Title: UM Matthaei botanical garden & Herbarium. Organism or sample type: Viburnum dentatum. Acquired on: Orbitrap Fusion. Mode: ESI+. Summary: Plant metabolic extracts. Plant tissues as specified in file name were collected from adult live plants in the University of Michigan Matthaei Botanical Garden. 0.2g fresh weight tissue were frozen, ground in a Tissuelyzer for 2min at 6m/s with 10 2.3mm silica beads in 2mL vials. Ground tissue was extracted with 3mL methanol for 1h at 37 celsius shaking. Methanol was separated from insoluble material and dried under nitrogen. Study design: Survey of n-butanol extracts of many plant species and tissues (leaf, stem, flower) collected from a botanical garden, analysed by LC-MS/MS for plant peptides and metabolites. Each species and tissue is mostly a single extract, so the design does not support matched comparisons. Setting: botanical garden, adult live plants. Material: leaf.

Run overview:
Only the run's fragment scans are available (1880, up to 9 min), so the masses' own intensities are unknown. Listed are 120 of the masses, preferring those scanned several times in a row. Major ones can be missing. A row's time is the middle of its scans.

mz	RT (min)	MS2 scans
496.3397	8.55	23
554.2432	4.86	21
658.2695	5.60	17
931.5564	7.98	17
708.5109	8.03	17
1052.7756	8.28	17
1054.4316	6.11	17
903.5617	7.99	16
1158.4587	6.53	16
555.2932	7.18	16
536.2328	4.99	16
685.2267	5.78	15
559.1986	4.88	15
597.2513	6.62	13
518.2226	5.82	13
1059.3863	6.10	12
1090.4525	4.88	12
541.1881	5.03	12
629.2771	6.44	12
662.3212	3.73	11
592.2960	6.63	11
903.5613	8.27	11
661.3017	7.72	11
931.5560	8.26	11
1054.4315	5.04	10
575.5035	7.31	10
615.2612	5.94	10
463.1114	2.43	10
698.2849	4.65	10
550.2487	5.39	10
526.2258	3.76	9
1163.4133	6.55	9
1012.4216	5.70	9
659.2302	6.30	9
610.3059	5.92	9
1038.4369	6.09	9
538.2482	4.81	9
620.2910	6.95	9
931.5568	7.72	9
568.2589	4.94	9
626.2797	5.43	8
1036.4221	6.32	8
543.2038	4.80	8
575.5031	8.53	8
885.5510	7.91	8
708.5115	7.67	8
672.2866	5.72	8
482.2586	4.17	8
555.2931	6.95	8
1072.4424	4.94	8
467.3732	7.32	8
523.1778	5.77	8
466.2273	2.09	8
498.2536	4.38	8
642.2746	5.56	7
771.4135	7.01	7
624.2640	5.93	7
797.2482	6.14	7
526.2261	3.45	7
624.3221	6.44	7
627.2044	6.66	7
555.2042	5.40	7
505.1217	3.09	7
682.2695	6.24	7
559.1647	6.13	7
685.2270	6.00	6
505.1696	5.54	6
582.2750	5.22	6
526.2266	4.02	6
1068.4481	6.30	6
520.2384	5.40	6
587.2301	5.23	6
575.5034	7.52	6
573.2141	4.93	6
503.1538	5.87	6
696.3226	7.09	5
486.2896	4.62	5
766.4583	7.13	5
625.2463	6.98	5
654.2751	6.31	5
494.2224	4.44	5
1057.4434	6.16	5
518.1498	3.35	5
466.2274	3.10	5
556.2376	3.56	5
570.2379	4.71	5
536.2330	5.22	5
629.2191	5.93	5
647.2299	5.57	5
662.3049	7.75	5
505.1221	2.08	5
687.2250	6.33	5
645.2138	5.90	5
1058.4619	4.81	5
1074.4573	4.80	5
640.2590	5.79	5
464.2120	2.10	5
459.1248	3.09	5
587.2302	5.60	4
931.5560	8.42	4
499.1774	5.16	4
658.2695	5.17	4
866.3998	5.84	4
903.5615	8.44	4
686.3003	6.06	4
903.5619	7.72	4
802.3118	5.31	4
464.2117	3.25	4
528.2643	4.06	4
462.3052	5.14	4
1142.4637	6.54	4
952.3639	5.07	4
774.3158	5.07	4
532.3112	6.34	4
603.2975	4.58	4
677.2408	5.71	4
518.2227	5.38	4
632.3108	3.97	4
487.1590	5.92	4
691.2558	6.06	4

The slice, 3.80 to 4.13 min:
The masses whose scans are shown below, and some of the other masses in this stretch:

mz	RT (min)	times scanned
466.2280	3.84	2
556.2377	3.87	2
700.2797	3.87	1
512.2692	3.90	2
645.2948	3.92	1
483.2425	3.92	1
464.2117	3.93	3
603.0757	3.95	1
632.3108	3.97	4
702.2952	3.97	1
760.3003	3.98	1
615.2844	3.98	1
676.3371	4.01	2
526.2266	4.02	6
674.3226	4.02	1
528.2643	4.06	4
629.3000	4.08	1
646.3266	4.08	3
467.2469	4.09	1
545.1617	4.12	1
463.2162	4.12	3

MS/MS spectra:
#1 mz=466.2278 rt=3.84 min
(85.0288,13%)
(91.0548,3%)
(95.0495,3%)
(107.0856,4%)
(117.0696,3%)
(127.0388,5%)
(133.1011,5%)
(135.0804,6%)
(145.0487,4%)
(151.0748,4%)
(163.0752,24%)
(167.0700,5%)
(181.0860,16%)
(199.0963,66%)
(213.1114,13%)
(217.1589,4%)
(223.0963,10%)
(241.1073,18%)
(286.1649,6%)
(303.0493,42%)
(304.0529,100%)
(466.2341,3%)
Small ions: 135.0804 C9H11O+, 127.0388 C6H7O3+, 85.0288 C4H5O2+.

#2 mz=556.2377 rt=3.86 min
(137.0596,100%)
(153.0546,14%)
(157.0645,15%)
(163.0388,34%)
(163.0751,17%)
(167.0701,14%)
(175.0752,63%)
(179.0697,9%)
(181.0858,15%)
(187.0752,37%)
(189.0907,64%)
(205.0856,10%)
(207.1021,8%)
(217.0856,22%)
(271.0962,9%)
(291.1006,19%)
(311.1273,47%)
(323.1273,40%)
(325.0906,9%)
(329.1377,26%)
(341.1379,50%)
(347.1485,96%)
Tentatively olivil 4-O-glucopyranoside, COc1cc(CC2(O)COC(c3ccc(OC4OC(CO)C(O)C(O)C4O)c(OC)c3)C2CO)ccc1O or a related isomer (C26H34O12, [M+NH4]+). (p = 0.51). Likely class: Lignan glycosides.
Assigned peaks: 347.1485 C19H23O6+; 329.1377 C19H21O5+; 271.0962 C16H15O4+; 217.0856 C13H13O3+; 207.1021 C12H15O3+; 205.0856 C12H13O3+; 189.0907 C12H13O2+; 187.0752 C12H11O2+; 181.0858 C10H13O3+; 175.0752 C11H11O2+; 167.0701 C9H11O3+; 163.0751 C10H11O2+; 163.0388 C9H7O3+; 157.0645 C11H9O+; 153.0546 C8H9O3+; 137.0596 C8H9O2+

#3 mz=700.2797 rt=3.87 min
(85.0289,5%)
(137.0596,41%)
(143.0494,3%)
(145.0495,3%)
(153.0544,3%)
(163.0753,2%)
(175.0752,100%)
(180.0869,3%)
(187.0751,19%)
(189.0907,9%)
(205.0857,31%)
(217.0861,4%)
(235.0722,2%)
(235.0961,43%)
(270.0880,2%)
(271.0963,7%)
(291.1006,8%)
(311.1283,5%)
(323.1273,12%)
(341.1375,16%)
[M+NH4]+, C32H42O16, COc1cc(C2OCC3C(c4ccc(OC5OC(CO)C(O)C(O)C5O)c(OC)c4)OCC23)ccc1OC1OC(CO)C(O)C(O)C1O, Pinoresinol diglucoside [level 2] No standard was run, so an isomer is possible.
Assigned peaks: 341.1375 C20H21O5+; 323.1273 C20H19O4+; 311.1283 C19H19O4+; 271.0963 C16H15O4+; 235.0961 C13H15O4+; 217.0861 C13H13O3+; 205.0857 C12H13O3+; 189.0907 C12H13O2+; 187.0751 C12H11O2+; 175.0752 C11H11O2+; 153.0544 C8H9O3+; 143.0494 C10H7O+; 137.0596 C8H9O2+; 85.0289 C4H5O2+

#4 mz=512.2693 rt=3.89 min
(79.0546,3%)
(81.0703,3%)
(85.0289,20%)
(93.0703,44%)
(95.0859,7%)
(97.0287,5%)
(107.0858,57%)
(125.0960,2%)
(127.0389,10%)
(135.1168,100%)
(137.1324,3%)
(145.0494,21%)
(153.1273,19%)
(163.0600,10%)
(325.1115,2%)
C22H42NO12+; most likely C22H38O12 as [M+NH4]+. No structure assigned. (p = 0.99). Likely class: Prenol lipids.
Assigned peaks: 163.0600 C6H11O5+; 153.1273 C10H17O+; 145.0494 C6H9O4+; 135.1168 C10H15+; 127.0389 C6H7O3+; 107.0858 C8H11+; 97.0287 C5H5O2+; 95.0859 C7H11+; 93.0703 C7H9+; 85.0289 C4H5O2+

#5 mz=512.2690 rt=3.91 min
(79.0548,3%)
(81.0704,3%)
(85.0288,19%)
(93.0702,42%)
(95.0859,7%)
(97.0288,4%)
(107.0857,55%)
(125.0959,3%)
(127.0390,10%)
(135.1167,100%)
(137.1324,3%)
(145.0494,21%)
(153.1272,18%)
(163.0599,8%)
C22H42NO12+; most likely C22H38O12 as [M+NH4]+. No structure assigned. (p = 0.99). Likely class: Prenol lipids.
Assigned peaks: 163.0599 C6H11O5+; 153.1272 C10H17O+; 145.0494 C6H9O4+; 135.1167 C10H15+; 127.0390 C6H7O3+; 107.0857 C8H11+; 97.0288 C5H5O2+; 95.0859 C7H11+; 93.0702 C7H9+; 85.0288 C4H5O2+

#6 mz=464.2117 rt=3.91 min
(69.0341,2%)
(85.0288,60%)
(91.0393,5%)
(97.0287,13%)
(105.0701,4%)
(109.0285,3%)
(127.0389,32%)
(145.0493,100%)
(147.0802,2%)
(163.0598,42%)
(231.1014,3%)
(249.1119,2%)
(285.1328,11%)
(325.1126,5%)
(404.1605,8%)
C20H34NO11+; most likely C20H30O11 as [M+NH4]+. No structure assigned. (p = 1.00). Likely class: Organooxygen compounds.
Possible structures for C20H30O11 [M+NH4]+ (probability): OCC1OC(OCC2OC(OCCc3ccccc3)C(O)C(O)C2O)C(O)C(O)C1O: 0.13; Phenethyl sophoroside, OCC1OC(OC2C(OCCc3ccccc3)OC(CO)C(O)C2O)C(O)C(O)C1O: 0.07; not listed: 0.80
Assigned peaks: 325.1126 C12H21O10+; 285.1328 C14H21O6+; 163.0598 C6H11O5+; 145.0493 C6H9O4+; 127.0389 C6H7O3+; 105.0701 C8H9+; 97.0287 C5H5O2+; 91.0393 C3H7O3+; 85.0288 C4H5O2+

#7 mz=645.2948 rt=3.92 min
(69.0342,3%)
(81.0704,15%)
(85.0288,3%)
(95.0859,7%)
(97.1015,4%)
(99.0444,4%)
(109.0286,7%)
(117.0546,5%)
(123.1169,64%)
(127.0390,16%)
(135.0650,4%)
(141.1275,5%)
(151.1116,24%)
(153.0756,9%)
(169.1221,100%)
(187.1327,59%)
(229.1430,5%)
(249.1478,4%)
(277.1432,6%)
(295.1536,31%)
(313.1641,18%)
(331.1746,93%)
The ion is C27H49O17+. This ion alone may not settle the call. (p = 0.94).
Assigned peaks: 331.1746 C16H27O7+; 313.1641 C16H25O6+; 295.1536 C16H23O5+; 277.1432 C16H21O4+; 229.1430 C12H21O4+; 187.1327 C10H19O3+; 169.1221 C10H17O2+; 153.0756 C5H13O5+; 151.1116 C10H15O+; 141.1275 C9H17O+; 127.0390 C6H7O3+; 123.1169 C9H15+; 117.0546 C5H9O3+; 109.0286 C6H5O2+; 95.0859 C7H11+; 81.0704 C6H9+

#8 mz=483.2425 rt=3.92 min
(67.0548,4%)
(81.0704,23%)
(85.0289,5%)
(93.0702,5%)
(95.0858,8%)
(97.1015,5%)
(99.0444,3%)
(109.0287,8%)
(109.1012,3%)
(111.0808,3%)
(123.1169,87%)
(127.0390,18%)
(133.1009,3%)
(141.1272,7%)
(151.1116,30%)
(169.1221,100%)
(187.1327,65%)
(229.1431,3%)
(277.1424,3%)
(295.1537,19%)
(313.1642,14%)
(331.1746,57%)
C21H39O12+; most likely C21H38O12 as [M+H]+. No structure assigned. (p = 0.97).
Assigned peaks: 331.1746 C16H27O7+; 187.1327 C10H19O3+; 169.1221 C10H17O2+; 151.1116 C10H15O+; 141.1272 C9H17O+; 127.0390 C6H7O3+; 123.1169 C9H15+; 109.0287 C6H5O2+; 97.1015 C7H13+; 95.0858 C7H11+; 93.0702 C7H9+; 85.0289 C4H5O2+; 81.0704 C6H9+; 67.0548 C5H7+

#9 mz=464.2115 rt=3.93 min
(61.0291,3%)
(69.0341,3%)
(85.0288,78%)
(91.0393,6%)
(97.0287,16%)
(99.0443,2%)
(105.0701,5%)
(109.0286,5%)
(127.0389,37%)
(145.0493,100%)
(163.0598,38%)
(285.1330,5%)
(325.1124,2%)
C20H34NO11+; most likely C20H30O11 as [M+NH4]+. No structure assigned. (p = 1.00). Likely class: Organooxygen compounds.
Possible structures for C20H30O11 [M+NH4]+ (probability): OCC1OC(OCC2OC(OCCc3ccccc3)C(O)C(O)C2O)C(O)C(O)C1O: 0.13; Phenethyl sophoroside, OCC1OC(OC2C(OCCc3ccccc3)OC(CO)C(O)C2O)C(O)C(O)C1O: 0.07; not listed: 0.80
Assigned peaks: 285.1330 C14H21O6+; 163.0598 C6H11O5+; 145.0493 C6H9O4+; 127.0389 C6H7O3+; 109.0286 C6H5O2+; 105.0701 C8H9+; 97.0287 C5H5O2+; 91.0393 C3H7O3+; 85.0288 C4H5O2+

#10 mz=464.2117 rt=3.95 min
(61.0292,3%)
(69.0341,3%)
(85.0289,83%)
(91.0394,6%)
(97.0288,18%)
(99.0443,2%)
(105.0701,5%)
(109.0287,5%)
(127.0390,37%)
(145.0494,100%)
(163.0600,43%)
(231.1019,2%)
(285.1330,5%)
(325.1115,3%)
C20H34NO11+; most likely C20H30O11 as [M+NH4]+. No structure assigned. (p = 1.00). Likely class: Organooxygen compounds.
Possible structures for C20H30O11 [M+NH4]+ (probability): OCC1OC(OCC2OC(OCCc3ccccc3)C(O)C(O)C2O)C(O)C(O)C1O: 0.13; Phenethyl sophoroside, OCC1OC(OC2C(OCCc3ccccc3)OC(CO)C(O)C2O)C(O)C(O)C1O: 0.07; not listed: 0.80
Assigned peaks: 285.1330 C14H21O6+; 163.0600 C6H11O5+; 145.0494 C6H9O4+; 127.0390 C6H7O3+; 109.0287 C6H5O2+; 105.0701 C8H9+; 97.0288 C5H5O2+; 91.0394 C3H7O3+; 85.0289 C4H5O2+

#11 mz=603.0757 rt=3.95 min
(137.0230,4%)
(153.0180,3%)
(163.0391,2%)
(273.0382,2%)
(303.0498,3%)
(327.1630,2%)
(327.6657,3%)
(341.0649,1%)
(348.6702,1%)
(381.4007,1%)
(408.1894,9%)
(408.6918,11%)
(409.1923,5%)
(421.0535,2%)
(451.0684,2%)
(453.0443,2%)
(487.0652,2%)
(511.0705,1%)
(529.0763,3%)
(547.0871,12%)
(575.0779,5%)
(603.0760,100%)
Tentative composition C30H19O14+.

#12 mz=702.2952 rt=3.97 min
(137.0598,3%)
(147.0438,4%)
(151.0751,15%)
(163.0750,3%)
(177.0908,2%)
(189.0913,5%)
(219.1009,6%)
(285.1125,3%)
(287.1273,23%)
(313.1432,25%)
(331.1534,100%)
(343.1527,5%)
C32H48NO16+; most likely C32H44O16 as [M+NH4]+. No structure assigned. (p = 0.99). Likely class: 2-arylbenzofuran flavonoids.
Assigned peaks: 331.1534 C19H23O5+; 313.1432 C19H21O4+; 287.1273 C17H19O4+; 219.1009 C13H15O3+; 189.0913 C12H13O2+; 151.0751 C9H11O2+

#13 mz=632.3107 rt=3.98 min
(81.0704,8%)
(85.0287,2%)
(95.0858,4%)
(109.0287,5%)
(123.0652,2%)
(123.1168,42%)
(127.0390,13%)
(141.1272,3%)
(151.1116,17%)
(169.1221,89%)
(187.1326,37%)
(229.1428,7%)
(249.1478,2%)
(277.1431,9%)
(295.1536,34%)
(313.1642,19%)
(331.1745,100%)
Candidate ion formulas, none certain: C26H50NO16+, score 0.65. Assuming C26H50NO16+: peaks explained: 331.1745 C16H27O7+, 313.1642 C16H25O6+, 295.1536 C16H23O5+, 277.1431 C16H21O4+, 229.1428 C12H21O4+, 187.1326 C10H19O3+, 169.1221 C10H17O2+, 151.1116 C10H15O+, 127.0390 C6H7O3+, 123.1168 C9H15+, 109.0287 C6H5O2+, 95.0858 C7H11+, 81.0704 C6H9+.

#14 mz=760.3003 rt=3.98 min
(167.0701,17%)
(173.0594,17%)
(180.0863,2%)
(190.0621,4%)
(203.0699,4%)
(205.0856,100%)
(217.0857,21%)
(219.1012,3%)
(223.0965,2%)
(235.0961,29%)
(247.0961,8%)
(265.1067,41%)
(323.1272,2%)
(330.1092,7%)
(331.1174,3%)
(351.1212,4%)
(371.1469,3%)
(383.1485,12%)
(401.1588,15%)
[M+NH4]+, C34H46O18, COc1cc(C2OCC3C(c4cc(OC)c(OC5OC(CO)C(O)C(O)C5O)c(OC)c4)OCC23)cc(OC)c1OC1OC(CO)C(O)C(O)C1O, Eleutheroside E [level 2] No standard was run, so an isomer is possible.
Assigned peaks: 401.1588 C22H25O7+; 383.1485 C22H23O6+; 331.1174 C18H19O6+; 323.1272 C20H19O4+; 265.1067 C14H17O5+; 247.0961 C14H15O4+; 235.0961 C13H15O4+; 219.1012 C13H15O3+; 217.0857 C13H13O3+; 205.0856 C12H13O3+; 203.0699 C12H11O3+; 173.0594 C11H9O2+; 167.0701 C9H11O3+

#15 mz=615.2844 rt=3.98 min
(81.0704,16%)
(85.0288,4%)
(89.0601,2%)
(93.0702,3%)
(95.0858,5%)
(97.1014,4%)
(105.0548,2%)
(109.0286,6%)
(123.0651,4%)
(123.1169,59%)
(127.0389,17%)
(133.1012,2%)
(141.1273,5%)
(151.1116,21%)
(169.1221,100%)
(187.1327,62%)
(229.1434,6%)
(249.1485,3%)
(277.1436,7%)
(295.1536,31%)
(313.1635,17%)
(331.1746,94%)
Candidate ion formulas, none certain: C26H47O16+, score 0.86. Top candidate: [M+H]+ of C26H46O16. Assuming C26H47O16+: fragment formulas: 331.1746 C16H27O7+, 295.1536 C16H23O5+, 277.1436 C16H21O4+, 229.1434 C12H21O4+, 187.1327 C10H19O3+, 169.1221 C10H17O2+, 151.1116 C10H15O+, 141.1273 C9H17O+, 127.0389 C6H7O3+, 123.1169 C9H15+, 109.0286 C6H5O2+, 95.0858 C7H11+, 81.0704 C6H9+.

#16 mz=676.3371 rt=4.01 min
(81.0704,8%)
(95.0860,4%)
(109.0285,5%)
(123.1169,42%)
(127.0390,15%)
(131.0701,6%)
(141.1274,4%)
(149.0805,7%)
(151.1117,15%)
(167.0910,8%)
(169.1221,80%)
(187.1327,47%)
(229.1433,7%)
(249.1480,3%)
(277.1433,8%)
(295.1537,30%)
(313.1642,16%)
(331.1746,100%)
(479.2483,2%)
Candidate ion formulas, none certain: C28H54NO17+, score 0.89. Assuming C28H54NO17+: assigned ions: 331.1746 C16H27O7+, 313.1642 C16H25O6+, 295.1537 C16H23O5+, 277.1433 C16H21O4+, 229.1433 C12H21O4+, 187.1327 C10H19O3+, 169.1221 C10H17O2+, 167.0910 C6H15O5+, 151.1117 C10H15O+, 149.0805 C6H13O4+, 131.0701 C6H11O3+, 127.0390 C6H7O3+, 123.1169 C9H15+, 109.0285 C6H5O2+, 95.0860 C7H11+, 81.0704 C6H9+.

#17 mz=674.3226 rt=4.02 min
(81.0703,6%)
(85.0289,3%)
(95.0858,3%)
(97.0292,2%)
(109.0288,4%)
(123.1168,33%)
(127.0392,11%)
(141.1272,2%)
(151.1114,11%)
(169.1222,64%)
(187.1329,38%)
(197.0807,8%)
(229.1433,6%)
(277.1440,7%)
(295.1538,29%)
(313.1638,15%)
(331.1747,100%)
Candidate ion formulas, none certain: C28H52NO17+, score 0.58; C39H49NO7P+, score 0.11. Top candidate: [M+NH4]+ of C28H48O17. Assuming C28H52NO17+: fragment formulas: 331.1747 C16H27O7+, 313.1638 C16H25O6+, 295.1538 C16H23O5+, 277.1440 C16H21O4+, 229.1433 C12H21O4+, 197.0807 C10H13O4+, 187.1329 C10H19O3+, 169.1222 C10H17O2+, 151.1114 C10H15O+, 127.0392 C6H7O3+, 123.1168 C9H15+, 109.0288 C6H5O2+, 81.0703 C6H9+.

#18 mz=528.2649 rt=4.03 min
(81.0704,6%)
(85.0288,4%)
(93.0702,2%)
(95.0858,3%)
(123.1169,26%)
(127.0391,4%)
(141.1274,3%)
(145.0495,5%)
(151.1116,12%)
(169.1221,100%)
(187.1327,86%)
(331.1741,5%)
C22H42NO13+; most likely C22H38O13 as [M+NH4]+. No structure assigned. (p = 0.99).
Assigned peaks: 187.1327 C10H19O3+; 169.1221 C10H17O2+; 151.1116 C10H15O+; 145.0495 C6H9O4+; 123.1169 C9H15+; 85.0288 C4H5O2+; 81.0704 C6H9+

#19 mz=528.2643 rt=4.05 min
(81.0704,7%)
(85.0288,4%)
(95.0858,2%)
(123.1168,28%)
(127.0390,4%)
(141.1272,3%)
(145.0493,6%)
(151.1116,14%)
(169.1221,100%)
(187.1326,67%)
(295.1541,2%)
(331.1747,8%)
C22H42NO13+; most likely C22H38O13 as [M+NH4]+. No structure assigned. (p = 0.99).
Assigned peaks: 331.1747 C16H27O7+; 187.1326 C10H19O3+; 169.1221 C10H17O2+; 151.1116 C10H15O+; 145.0493 C6H9O4+; 123.1168 C9H15+; 85.0288 C4H5O2+; 81.0704 C6H9+

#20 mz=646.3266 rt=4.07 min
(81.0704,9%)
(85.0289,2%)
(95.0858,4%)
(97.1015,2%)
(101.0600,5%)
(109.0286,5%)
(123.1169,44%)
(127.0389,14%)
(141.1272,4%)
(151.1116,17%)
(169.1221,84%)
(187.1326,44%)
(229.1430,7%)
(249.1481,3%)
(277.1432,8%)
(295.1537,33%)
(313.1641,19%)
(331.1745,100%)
C27H52NO16+; most likely C27H48O16 as [M+NH4]+. No structure assigned. This scan alone may not settle the call. (p = 0.90).
Assigned peaks: 331.1745 C16H27O7+; 313.1641 C16H25O6+; 295.1537 C16H23O5+; 277.1432 C16H21O4+; 229.1430 C12H21O4+; 187.1326 C10H19O3+; 169.1221 C10H17O2+; 151.1116 C10H15O+; 127.0389 C6H7O3+; 123.1169 C9H15+; 109.0286 C6H5O2+; 101.0600 C5H9O2+; 95.0858 C7H11+; 81.0704 C6H9+

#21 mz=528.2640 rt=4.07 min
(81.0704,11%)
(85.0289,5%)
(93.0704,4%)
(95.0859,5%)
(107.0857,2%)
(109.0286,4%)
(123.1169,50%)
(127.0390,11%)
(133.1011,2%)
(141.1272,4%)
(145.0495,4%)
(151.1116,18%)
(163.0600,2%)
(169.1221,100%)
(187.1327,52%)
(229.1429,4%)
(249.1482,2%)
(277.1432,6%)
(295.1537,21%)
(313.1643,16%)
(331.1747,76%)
C22H42NO13+; most likely C22H38O13 as [M+NH4]+. No structure assigned. (p = 0.99).
Possible structures for C22H38O13 [M+NH4]+ (probability): CC(=CCCC(C)CCO)C(=O)OCC1OC(OC2OC(CO)C(O)C(O)C2O)C(O)C(O)C1O (in silico): 0.11; not listed: 0.89
Assigned peaks: 331.1747 C16H27O7+; 277.1432 C16H21O4+; 187.1327 C10H19O3+; 169.1221 C10H17O2+; 151.1116 C10H15O+; 145.0495 C6H9O4+; 141.1272 C9H17O+; 127.0390 C6H7O3+; 123.1169 C9H15+; 109.0286 C6H5O2+; 95.0859 C7H11+; 93.0704 C7H9+; 85.0289 C4H5O2+; 81.0704 C6H9+

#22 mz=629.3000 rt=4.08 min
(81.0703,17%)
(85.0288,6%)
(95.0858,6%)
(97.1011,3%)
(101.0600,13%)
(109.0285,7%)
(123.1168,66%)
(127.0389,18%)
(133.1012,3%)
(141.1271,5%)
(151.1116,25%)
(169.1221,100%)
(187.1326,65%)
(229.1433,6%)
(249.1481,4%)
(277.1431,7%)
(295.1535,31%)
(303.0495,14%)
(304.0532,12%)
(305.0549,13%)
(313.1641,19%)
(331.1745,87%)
Appears at about the same time as scan 20, and the two masses fit one molecule, C27H48O16, as [M+NH4]+ there and [M+H]+ here. So this ion is probably C27H49O16+.
Assigned peaks: 331.1745 C16H27O7+; 313.1641 C16H25O6+; 303.0495 C15H11O7+; 295.1535 C16H23O5+; 277.1431 C16H21O4+; 229.1433 C12H21O4+; 187.1326 C10H19O3+; 169.1221 C10H17O2+; 151.1116 C10H15O+; 141.1271 C9H17O+; 127.0389 C6H7O3+; 123.1168 C9H15+; 109.0285 C6H5O2+; 101.0600 C5H9O2+; 95.0858 C7H11+; 85.0288 C4H5O2+; 81.0703 C6H9+

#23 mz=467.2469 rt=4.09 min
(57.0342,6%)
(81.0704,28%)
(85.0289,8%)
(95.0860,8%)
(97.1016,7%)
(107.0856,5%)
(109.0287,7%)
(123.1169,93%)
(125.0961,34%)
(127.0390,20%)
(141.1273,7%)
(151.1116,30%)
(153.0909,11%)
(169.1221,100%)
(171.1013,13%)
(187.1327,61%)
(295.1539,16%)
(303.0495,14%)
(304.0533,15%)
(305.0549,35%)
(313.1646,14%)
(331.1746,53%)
C21H39O11+; most likely C21H38O11 as [M+H]+. No structure assigned. (p = 0.95).
Assigned peaks: 331.1746 C16H27O7+; 187.1327 C10H19O3+; 171.1013 C9H15O3+; 169.1221 C10H17O2+; 153.0909 C9H13O2+; 151.1116 C10H15O+; 141.1273 C9H17O+; 127.0390 C6H7O3+; 125.0961 C8H13O+; 123.1169 C9H15+; 109.0287 C6H5O2+; 107.0856 C8H11+; 97.1016 C7H13+; 95.0860 C7H11+; 85.0289 C4H5O2+; 81.0704 C6H9+; 57.0342 C3H5O+

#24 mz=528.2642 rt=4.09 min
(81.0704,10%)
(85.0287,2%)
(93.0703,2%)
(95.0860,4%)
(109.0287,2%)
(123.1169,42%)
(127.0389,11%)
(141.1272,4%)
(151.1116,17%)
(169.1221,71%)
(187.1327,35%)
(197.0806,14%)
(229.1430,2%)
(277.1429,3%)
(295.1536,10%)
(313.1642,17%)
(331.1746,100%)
C22H42NO13+; most likely C22H38O13 as [M+NH4]+. No structure assigned. (p = 0.99).
Possible structures for C22H38O13 [M+NH4]+ (probability): CC(=CCCC(C)CCO)C(=O)OCC1OC(OC2OC(CO)C(O)C(O)C2O)C(O)C(O)C1O (in silico): 0.11; not listed: 0.89
Assigned peaks: 331.1746 C16H27O7+; 197.0806 C10H13O4+; 187.1327 C10H19O3+; 169.1221 C10H17O2+; 151.1116 C10H15O+; 127.0389 C6H7O3+; 123.1169 C9H15+; 81.0704 C6H9+

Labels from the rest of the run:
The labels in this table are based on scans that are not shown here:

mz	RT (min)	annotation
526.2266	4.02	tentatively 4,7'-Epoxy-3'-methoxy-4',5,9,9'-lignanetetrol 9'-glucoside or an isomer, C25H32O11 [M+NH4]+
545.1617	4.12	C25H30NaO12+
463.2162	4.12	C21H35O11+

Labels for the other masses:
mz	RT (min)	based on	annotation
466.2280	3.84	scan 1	unlabelled
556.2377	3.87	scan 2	tentatively olivil 4-O-glucopyranoside or an isomer, C26H34O12 [M+NH4]+
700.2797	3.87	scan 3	putatively Pinoresinol diglucoside or an isomer, C32H42O16 [M+NH4]+
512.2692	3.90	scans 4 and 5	probably C22H38O12 [M+NH4]+
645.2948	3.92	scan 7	probably C27H49O17+
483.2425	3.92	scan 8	probably C21H38O12 [M+H]+
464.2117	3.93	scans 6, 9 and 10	probably C20H30O11 [M+NH4]+
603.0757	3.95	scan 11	tentatively C30H19O14+
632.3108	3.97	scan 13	unlabelled
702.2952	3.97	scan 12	probably C32H44O16 [M+NH4]+
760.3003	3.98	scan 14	putatively Eleutheroside E or an isomer, C34H46O18 [M+NH4]+
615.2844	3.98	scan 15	unlabelled
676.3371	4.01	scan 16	unlabelled
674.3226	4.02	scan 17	unlabelled
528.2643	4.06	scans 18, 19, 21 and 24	probably C22H38O13 [M+NH4]+
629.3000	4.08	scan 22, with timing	probably [M+H]+ of the molecule that gives 646.3266 (C27H48O16)
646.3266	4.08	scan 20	probably C27H48O16 [M+NH4]+
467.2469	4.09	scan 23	probably C21H38O11 [M+H]+

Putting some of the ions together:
- At 4.08 min, 2 masses probably come from one molecule, C27H48O16: 646.3266 [M+NH4]+ and 629.3000 [M+H]+.